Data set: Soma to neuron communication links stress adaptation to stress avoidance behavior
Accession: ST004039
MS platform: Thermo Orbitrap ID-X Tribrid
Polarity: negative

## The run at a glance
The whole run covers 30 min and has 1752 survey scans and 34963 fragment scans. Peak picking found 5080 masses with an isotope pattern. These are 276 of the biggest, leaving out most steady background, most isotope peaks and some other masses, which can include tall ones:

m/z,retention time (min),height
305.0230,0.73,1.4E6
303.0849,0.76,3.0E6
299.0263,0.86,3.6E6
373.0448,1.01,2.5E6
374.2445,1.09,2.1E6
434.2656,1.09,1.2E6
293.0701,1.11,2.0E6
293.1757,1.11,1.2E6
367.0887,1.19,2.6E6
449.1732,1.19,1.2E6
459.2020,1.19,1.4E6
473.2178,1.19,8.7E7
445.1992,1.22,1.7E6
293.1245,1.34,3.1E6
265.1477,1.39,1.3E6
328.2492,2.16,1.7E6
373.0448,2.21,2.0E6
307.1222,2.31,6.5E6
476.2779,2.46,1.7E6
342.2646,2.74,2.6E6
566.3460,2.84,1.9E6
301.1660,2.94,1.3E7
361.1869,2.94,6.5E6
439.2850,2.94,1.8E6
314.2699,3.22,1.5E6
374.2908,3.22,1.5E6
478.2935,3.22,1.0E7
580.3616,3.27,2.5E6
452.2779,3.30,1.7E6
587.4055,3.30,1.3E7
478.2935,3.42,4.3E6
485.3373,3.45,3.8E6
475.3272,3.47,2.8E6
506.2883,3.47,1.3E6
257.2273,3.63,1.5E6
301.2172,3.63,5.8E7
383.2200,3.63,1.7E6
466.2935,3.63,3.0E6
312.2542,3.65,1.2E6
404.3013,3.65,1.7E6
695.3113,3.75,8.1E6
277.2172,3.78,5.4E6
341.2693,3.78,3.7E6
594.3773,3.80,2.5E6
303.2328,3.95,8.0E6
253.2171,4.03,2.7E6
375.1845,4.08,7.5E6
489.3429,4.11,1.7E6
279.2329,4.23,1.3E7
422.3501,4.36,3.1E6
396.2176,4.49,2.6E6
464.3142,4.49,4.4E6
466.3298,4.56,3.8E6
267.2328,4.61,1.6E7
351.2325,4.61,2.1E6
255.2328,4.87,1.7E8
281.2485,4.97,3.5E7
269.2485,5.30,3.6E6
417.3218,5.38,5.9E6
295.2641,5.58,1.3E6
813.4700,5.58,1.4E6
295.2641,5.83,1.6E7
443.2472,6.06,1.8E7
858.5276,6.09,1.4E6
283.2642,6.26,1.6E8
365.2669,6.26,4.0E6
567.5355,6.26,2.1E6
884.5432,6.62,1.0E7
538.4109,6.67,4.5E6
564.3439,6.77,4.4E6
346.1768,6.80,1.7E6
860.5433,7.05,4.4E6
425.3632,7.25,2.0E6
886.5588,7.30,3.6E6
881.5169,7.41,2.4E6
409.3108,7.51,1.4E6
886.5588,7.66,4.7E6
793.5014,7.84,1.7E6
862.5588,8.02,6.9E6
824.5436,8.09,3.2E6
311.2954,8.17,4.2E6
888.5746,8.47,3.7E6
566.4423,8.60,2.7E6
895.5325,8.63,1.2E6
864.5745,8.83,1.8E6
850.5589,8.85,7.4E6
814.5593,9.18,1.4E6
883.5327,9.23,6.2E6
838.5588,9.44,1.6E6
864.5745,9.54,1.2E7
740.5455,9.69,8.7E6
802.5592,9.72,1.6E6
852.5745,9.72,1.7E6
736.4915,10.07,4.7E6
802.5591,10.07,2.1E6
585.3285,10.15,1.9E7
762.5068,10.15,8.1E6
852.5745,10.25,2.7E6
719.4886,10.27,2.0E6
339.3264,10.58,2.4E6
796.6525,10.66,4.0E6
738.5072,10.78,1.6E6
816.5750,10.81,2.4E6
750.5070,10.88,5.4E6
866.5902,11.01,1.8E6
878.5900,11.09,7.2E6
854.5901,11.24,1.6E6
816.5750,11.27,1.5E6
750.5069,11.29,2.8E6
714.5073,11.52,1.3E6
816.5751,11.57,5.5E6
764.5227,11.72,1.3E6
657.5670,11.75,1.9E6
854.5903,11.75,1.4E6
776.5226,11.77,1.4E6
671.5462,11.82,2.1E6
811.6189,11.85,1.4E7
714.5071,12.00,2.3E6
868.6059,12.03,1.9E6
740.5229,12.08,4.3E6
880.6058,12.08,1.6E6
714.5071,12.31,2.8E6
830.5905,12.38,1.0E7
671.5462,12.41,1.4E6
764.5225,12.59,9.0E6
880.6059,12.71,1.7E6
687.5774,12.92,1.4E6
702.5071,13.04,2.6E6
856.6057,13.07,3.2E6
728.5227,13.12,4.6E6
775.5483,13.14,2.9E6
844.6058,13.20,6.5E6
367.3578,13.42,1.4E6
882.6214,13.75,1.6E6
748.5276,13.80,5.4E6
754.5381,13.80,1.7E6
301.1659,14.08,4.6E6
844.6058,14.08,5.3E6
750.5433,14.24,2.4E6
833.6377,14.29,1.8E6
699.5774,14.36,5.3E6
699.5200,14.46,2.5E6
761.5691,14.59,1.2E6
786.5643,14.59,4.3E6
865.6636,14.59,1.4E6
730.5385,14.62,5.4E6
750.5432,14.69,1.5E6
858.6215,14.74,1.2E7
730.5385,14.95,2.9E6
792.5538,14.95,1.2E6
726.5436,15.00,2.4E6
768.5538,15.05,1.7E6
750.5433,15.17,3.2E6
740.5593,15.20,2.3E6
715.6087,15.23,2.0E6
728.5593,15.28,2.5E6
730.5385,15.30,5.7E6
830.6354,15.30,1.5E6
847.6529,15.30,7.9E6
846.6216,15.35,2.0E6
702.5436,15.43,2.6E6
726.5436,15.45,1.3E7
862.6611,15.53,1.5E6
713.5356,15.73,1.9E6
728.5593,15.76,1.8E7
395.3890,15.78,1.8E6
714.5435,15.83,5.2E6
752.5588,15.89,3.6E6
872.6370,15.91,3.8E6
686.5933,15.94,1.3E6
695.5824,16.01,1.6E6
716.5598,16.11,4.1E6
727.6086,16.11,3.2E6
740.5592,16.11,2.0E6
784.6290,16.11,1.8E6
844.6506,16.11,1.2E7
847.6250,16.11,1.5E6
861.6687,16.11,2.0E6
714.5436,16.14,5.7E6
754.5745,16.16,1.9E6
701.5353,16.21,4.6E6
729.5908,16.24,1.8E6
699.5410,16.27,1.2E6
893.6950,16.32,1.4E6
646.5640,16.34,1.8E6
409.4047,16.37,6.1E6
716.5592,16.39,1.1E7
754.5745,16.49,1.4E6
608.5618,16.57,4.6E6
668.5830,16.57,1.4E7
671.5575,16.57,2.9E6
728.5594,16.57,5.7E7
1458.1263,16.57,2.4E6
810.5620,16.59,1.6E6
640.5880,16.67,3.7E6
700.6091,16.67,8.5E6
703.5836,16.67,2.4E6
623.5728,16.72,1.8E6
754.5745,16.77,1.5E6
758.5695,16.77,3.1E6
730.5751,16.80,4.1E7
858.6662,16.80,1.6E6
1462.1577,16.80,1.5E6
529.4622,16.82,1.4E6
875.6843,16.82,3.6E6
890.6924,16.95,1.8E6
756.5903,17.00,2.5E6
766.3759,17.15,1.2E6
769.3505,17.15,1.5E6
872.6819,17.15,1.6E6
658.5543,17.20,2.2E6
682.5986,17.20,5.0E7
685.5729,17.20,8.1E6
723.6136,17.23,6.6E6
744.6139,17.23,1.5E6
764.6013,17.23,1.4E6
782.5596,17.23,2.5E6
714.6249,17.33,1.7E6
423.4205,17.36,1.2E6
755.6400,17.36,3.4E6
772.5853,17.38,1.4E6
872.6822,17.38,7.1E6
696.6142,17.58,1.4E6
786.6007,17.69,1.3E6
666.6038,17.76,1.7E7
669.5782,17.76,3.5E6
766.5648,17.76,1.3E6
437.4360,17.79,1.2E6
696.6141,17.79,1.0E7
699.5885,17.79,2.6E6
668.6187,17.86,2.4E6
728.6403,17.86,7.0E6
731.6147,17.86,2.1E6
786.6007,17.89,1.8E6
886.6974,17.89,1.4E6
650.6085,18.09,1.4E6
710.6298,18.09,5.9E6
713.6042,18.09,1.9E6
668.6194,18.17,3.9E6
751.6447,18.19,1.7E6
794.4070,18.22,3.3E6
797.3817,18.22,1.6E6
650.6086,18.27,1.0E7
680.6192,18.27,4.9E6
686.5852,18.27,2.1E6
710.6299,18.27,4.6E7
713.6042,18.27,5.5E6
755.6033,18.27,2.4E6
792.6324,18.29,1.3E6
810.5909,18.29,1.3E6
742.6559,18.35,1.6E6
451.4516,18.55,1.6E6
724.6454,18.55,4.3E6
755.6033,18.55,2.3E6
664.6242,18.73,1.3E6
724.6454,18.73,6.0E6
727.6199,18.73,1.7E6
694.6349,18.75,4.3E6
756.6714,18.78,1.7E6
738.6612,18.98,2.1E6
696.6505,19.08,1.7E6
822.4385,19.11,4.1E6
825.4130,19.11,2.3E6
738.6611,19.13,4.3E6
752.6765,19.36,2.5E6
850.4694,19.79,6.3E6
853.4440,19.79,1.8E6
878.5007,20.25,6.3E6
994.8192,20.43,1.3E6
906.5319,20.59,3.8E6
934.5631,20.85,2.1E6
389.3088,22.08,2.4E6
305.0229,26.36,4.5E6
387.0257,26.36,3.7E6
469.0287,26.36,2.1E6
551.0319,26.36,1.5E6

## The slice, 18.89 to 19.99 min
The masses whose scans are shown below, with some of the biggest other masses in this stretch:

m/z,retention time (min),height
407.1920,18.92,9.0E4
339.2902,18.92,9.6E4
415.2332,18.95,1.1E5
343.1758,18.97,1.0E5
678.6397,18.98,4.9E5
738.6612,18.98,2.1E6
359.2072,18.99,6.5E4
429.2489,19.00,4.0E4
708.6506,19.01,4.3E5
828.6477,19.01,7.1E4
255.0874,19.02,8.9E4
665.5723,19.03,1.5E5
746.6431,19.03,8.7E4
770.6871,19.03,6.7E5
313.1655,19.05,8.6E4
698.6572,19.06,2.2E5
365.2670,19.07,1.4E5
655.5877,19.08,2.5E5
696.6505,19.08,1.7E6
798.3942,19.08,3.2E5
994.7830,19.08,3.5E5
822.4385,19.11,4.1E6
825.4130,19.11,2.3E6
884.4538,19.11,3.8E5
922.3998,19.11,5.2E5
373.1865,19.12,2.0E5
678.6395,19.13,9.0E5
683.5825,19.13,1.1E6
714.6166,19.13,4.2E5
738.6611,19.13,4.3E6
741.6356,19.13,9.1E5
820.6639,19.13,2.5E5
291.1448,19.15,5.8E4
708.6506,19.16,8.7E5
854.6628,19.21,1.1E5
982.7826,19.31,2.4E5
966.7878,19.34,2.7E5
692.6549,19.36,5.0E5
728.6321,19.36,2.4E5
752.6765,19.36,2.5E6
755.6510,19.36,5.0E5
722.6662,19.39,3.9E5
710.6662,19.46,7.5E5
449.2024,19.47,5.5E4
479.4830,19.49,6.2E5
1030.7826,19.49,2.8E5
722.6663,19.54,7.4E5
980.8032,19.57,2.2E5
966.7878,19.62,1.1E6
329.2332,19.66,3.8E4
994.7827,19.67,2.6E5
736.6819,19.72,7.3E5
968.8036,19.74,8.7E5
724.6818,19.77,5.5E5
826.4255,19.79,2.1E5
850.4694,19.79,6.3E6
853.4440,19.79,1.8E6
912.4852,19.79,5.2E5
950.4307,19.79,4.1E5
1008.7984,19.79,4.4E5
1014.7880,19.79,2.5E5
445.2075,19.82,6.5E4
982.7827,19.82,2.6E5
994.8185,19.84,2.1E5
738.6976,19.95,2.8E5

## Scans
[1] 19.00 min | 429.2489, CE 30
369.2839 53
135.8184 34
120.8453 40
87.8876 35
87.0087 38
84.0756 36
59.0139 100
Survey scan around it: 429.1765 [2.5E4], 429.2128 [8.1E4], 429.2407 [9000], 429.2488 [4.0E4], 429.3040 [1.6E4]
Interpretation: Ion formula probably C22H37O8-. This ion alone may not settle the call. Some main peaks are unassigned, so the spectrum may be mixed. The spectrum may be mixed.

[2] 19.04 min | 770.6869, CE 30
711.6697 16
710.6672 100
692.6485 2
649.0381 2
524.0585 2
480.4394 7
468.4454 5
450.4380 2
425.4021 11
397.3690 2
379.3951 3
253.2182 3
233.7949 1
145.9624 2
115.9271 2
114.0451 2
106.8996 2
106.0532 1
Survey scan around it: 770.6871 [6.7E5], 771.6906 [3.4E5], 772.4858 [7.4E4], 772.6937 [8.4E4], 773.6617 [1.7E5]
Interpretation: Probably Cer 44:0;O4, C44H89NO5, as [M+CH3COO]-. A better scan would help confirm this.
Peak assignments: 710.6672 C44H88NO5-

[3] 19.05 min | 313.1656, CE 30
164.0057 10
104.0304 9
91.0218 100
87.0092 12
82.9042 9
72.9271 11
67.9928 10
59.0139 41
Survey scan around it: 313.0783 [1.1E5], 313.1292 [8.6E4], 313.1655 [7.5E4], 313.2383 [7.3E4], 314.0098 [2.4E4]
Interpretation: Ion formula probably C16H25O6-. A better scan would help confirm this. Some main peaks are unassigned, so the spectrum may be mixed. The spectrum may be mixed.

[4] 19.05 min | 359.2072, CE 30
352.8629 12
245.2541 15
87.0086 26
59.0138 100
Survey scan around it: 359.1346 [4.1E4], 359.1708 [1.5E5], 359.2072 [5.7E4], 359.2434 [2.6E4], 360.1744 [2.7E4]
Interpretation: Ion formula probably C18H31O7-. The spectrum may be mixed.
Peak assignments: 59.0138 C2H3O2-; 87.0086 C3H3O3-

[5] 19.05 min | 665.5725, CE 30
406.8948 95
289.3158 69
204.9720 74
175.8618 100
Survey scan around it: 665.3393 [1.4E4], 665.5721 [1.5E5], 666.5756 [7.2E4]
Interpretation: Reads as inorganic or metal-containing ion.

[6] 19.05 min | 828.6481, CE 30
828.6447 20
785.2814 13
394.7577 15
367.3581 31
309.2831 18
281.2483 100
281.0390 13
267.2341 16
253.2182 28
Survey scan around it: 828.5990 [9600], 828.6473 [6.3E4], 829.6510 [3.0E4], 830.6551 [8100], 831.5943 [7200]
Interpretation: C47H91NO8P-; most likely C47H92NO8P as [M-H]-. No structure assigned. Class: Glycerophospholipids.
Peak assignments: 253.2182 C16H29O2-; 281.2483 C18H33O2-; 367.3581 C24H47O2-; 828.6447 C47H91NO8P- (precursor)

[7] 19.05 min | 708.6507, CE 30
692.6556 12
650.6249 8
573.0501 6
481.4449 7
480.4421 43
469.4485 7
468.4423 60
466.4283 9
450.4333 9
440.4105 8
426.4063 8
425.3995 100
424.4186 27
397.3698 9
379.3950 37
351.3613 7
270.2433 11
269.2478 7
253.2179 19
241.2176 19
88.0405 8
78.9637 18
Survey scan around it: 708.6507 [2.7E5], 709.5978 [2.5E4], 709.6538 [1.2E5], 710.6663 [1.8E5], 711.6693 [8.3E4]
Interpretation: C44H86NO5-; most likely C44H87NO5 as [M-H]-. No structure assigned.
Peak assignments: 88.0405 C3H6NO2-; 241.2176 C15H29O2-; 253.2179 C16H29O2-; 269.2478 C17H33O2-; 270.2433 C16H32NO2-; 379.3950 C26H51O-; 397.3698 C25H49O3-; 425.3995 C27H53O3-; 440.4105 C27H54NO3-; 468.4423 C29H58NO3-; 480.4421 C30H58NO3-

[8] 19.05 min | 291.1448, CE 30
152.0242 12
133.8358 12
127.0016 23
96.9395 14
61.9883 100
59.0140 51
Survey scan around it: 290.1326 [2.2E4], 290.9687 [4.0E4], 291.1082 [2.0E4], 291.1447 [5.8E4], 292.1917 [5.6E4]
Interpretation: Composition C13H23O7-; not identified further. This ion alone may not settle the call. Some main peaks are unassigned, so the spectrum may be mixed. The spectrum may be mixed.

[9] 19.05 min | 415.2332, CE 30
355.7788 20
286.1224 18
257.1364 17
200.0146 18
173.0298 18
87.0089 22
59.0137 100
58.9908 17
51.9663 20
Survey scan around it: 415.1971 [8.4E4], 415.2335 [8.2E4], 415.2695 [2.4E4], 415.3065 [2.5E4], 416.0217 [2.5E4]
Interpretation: Ion formula probably C21H35O8-. The spectrum may be mixed.
Peak assignments: 59.0137 C2H3O2-; 87.0089 C3H3O3-

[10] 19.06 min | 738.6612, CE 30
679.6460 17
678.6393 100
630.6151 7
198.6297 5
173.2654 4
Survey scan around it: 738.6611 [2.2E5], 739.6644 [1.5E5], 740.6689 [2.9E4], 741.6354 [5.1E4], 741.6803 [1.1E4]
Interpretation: A weak lead: Cer 43:1;O3, C43H85NO4, [M+CH3COO]-.
Peak assignments: 678.6393 C43H84NO4-

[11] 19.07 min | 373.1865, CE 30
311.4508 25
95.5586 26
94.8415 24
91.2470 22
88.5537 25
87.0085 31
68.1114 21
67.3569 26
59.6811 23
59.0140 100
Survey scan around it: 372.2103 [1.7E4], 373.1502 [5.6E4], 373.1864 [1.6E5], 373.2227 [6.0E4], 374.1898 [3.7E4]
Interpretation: Composition C18H29O8-; not identified further. Some main peaks are unassigned, so the spectrum may be mixed. The spectrum may be mixed.

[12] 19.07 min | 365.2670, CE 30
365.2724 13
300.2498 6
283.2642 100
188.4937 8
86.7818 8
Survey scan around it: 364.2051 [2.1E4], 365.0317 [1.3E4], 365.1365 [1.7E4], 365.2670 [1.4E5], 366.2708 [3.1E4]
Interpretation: Ion formula probably C20H38NaO4-. This ion alone may not settle the call.
Peak assignments: 283.2642 C18H35O2-

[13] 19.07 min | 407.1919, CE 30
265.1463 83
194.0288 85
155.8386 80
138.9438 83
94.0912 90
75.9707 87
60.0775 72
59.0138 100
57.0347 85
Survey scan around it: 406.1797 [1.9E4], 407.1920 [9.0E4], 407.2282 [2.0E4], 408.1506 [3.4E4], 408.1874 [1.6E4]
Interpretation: Ion formula probably C18H31O10-. A better scan would help confirm this. Some main peaks are unassigned, so the spectrum may be mixed.

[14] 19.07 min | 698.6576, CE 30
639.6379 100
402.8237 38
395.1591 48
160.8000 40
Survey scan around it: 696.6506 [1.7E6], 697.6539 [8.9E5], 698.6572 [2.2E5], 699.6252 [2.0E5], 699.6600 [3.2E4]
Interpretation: Reads as inorganic or metal-containing ion.

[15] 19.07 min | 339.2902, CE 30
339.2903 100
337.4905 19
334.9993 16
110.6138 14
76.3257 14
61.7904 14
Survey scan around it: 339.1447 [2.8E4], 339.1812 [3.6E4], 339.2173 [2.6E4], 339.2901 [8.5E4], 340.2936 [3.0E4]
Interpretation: Ion formula probably C21H39O3-. A better scan would help confirm this. The spectrum may be mixed.

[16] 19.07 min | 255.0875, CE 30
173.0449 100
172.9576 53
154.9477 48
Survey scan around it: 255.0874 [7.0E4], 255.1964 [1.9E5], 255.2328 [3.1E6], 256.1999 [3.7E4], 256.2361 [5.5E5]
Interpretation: Ion formula probably C12H15O6-. A better scan would help confirm this. The spectrum may be mixed.

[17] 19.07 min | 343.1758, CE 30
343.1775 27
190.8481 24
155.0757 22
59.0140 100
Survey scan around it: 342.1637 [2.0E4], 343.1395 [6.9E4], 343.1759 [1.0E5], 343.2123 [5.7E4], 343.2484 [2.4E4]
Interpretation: Ion formula probably C17H27O7-. The spectrum may be mixed.
Peak assignments: 59.0140 C2H3O2-; 343.1775 C17H27O7- (precursor)

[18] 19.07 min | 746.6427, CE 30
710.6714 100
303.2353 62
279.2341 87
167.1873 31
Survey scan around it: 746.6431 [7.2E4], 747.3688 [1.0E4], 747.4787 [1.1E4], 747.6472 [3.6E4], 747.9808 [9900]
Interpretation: Elutes with scan 2, and the two masses fit one molecule, C44H89NO5, as [M+CH3COO]- there and [M+Cl]- here. That would make the ion C44H89ClNO5-.

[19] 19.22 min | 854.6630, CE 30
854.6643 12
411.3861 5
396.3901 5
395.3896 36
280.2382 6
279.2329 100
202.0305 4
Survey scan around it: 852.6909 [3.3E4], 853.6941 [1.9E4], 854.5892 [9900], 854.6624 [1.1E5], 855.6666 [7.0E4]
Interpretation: C49H93NO8P-; most likely C49H94NO8P as [M-H]-. No structure assigned. Class: Glycerophospholipids.
Peak assignments: 279.2329 C18H31O2-; 395.3896 C26H51O2-; 854.6643 C49H93NO8P- (precursor)

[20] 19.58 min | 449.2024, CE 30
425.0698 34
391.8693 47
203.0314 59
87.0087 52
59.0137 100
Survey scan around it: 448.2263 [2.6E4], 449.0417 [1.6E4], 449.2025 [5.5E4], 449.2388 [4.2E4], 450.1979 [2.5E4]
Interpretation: Ion formula probably C20H33O11-. The spectrum may be mixed.
Peak assignments: 59.0137 C2H3O2-; 87.0087 C3H3O3-

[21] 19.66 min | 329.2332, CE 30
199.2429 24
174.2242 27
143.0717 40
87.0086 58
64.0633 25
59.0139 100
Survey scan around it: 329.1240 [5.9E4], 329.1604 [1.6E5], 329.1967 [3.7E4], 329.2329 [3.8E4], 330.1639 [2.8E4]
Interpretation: Ion formula probably C18H33O5-. The spectrum may be mixed.
Peak assignments: 59.0139 C2H3O2-; 87.0086 C3H3O3-; 143.0717 C7H11O3-; 199.2429 C14H31-

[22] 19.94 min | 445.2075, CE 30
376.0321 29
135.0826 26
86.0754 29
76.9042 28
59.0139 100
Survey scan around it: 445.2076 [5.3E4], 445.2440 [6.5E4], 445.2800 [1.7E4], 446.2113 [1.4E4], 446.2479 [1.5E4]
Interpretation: Ion formula probably C21H33O10-. A better scan would help confirm this. The spectrum may be mixed.

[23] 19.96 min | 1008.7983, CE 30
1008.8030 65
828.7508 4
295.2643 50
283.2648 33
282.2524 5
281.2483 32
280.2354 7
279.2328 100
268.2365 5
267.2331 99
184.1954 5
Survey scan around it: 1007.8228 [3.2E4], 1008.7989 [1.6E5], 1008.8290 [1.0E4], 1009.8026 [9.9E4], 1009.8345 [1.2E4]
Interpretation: C59H111NO9P-; most likely C59H112NO9P as [M-H]-. No structure assigned. Class: Glycerophospholipids.
Peak assignments: 267.2331 C17H31O2-; 279.2328 C18H31O2-; 281.2483 C18H33O2-; 283.2648 C18H35O2-; 295.2643 C19H35O2-; 1008.8030 C59H111NO9P- (precursor)

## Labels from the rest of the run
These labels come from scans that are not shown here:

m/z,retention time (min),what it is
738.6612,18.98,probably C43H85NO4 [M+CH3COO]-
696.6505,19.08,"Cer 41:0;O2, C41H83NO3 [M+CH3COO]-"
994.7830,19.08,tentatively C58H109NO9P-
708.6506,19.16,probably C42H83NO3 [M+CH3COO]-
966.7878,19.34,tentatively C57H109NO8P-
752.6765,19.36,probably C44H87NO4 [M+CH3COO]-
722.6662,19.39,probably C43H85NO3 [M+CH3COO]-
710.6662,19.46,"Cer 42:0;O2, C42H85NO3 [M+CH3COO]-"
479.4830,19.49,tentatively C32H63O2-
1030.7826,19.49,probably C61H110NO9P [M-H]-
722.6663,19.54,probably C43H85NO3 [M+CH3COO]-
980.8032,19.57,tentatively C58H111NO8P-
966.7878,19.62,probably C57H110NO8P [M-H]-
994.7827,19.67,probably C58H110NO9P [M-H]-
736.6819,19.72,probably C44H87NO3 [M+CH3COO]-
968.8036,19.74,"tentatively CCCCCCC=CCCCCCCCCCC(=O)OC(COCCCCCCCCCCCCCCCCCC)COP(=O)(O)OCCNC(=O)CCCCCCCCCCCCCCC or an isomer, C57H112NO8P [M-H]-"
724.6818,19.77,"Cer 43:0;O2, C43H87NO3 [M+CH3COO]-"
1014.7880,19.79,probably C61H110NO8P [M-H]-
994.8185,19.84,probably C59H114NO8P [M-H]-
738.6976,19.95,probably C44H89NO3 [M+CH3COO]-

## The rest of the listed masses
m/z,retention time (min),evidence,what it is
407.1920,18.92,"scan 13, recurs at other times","tentatively C18H31O10- (the spectrum may be mixed) (perhaps background, or a peak's tail)"
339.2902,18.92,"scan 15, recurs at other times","tentatively C21H39O3- (the spectrum may be mixed) (perhaps background, or a peak's tail)"
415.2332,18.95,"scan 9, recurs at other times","tentatively C21H35O8- (the spectrum may be mixed) (perhaps background, or a peak's tail)"
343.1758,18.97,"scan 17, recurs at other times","tentatively C17H27O7- (the spectrum may be mixed) (perhaps background, or a peak's tail)"
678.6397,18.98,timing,probably [M-H]- of the molecule that gives 738.6612 (C43H85NO4)
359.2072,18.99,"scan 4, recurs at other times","tentatively C18H31O7- (the spectrum may be mixed) (perhaps background, or a peak's tail)"
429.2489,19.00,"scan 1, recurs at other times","tentatively C22H37O8- (the spectrum may be mixed) (perhaps background, or a peak's tail)"
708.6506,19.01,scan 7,probably C44H87NO5 [M-H]-
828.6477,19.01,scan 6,probably C47H92NO8P [M-H]-
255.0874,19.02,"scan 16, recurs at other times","tentatively C12H15O6- (the spectrum may be mixed) (perhaps background, or a peak's tail)"
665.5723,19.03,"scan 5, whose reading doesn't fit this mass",unknown
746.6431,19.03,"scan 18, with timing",probably [M+Cl]- of the molecule that gives 770.6871 (likely Cer 44:0;O4)
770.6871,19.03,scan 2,"likely Cer 44:0;O4, C44H89NO5 [M+CH3COO]-"
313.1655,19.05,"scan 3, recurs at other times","tentatively C16H25O6- (the spectrum may be mixed) (perhaps background, or a peak's tail)"
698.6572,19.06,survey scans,probably an isotope peak of 696.6505
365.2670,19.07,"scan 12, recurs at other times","tentatively C20H38NaO4- (perhaps background, or a peak's tail)"
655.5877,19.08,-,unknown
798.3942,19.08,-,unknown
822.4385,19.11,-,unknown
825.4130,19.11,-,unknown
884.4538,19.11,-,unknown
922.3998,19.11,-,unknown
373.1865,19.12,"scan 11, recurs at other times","probably C18H29O8- (the spectrum may be mixed) (perhaps background, or a peak's tail)"
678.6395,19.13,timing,probably [M-H]- of the molecule that gives 738.6611 (tentatively Cer 43:1;O3)
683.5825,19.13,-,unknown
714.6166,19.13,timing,probably [M+Cl]- of the molecule that gives 738.6611 (tentatively Cer 43:1;O3)
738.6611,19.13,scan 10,"tentatively Cer 43:1;O3, C43H85NO4 [M+CH3COO]-"
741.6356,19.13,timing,probably [M+NO3]- of the molecule that gives 738.6611 (tentatively Cer 43:1;O3)
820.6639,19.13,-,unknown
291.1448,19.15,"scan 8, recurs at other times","probably C13H23O7- (the spectrum may be mixed) (perhaps background, or a peak's tail)"
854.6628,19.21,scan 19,probably C49H94NO8P [M-H]-
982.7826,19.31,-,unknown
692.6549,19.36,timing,probably [M-H]- of the molecule that gives 752.6765 (C44H87NO4)
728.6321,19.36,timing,probably [M+Cl]- of the molecule that gives 752.6765 (C44H87NO4)
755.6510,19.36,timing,probably [M+NO3]- of the molecule that gives 752.6765 (C44H87NO4)
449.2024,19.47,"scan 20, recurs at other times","tentatively C20H33O11- (the spectrum may be mixed) (perhaps background, or a peak's tail)"
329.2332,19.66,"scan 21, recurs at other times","tentatively C18H33O5- (the spectrum may be mixed) (perhaps background, or a peak's tail)"
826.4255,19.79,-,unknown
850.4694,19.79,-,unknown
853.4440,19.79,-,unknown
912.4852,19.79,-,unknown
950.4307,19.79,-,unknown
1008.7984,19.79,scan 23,probably C59H112NO9P [M-H]-
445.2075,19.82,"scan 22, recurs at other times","tentatively C21H33O10- (the spectrum may be mixed) (perhaps background, or a peak's tail)"
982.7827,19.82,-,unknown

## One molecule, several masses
- At 18.98 min, 2 masses probably come from one molecule, C43H85NO4: 738.6612 [M+CH3COO]- and 678.6397 [M-H]-.
- At 19.03 min, 2 masses probably come from one molecule, likely Cer 44:0;O4 (C44H89NO5): 770.6871 [M+CH3COO]- and 746.6431 [M+Cl]-.
- At 19.13 min, 4 masses probably come from one molecule, tentatively Cer 43:1;O3 (C43H85NO4): 738.6611 [M+CH3COO]-, 678.6395 [M-H]-, 714.6166 [M+Cl]- and 741.6356 [M+NO3]-.
- At 19.36 min, 4 masses probably come from one molecule, C44H87NO4: 752.6765 [M+CH3COO]-, 692.6549 [M-H]-, 728.6321 [M+Cl]- and 755.6510 [M+NO3]-.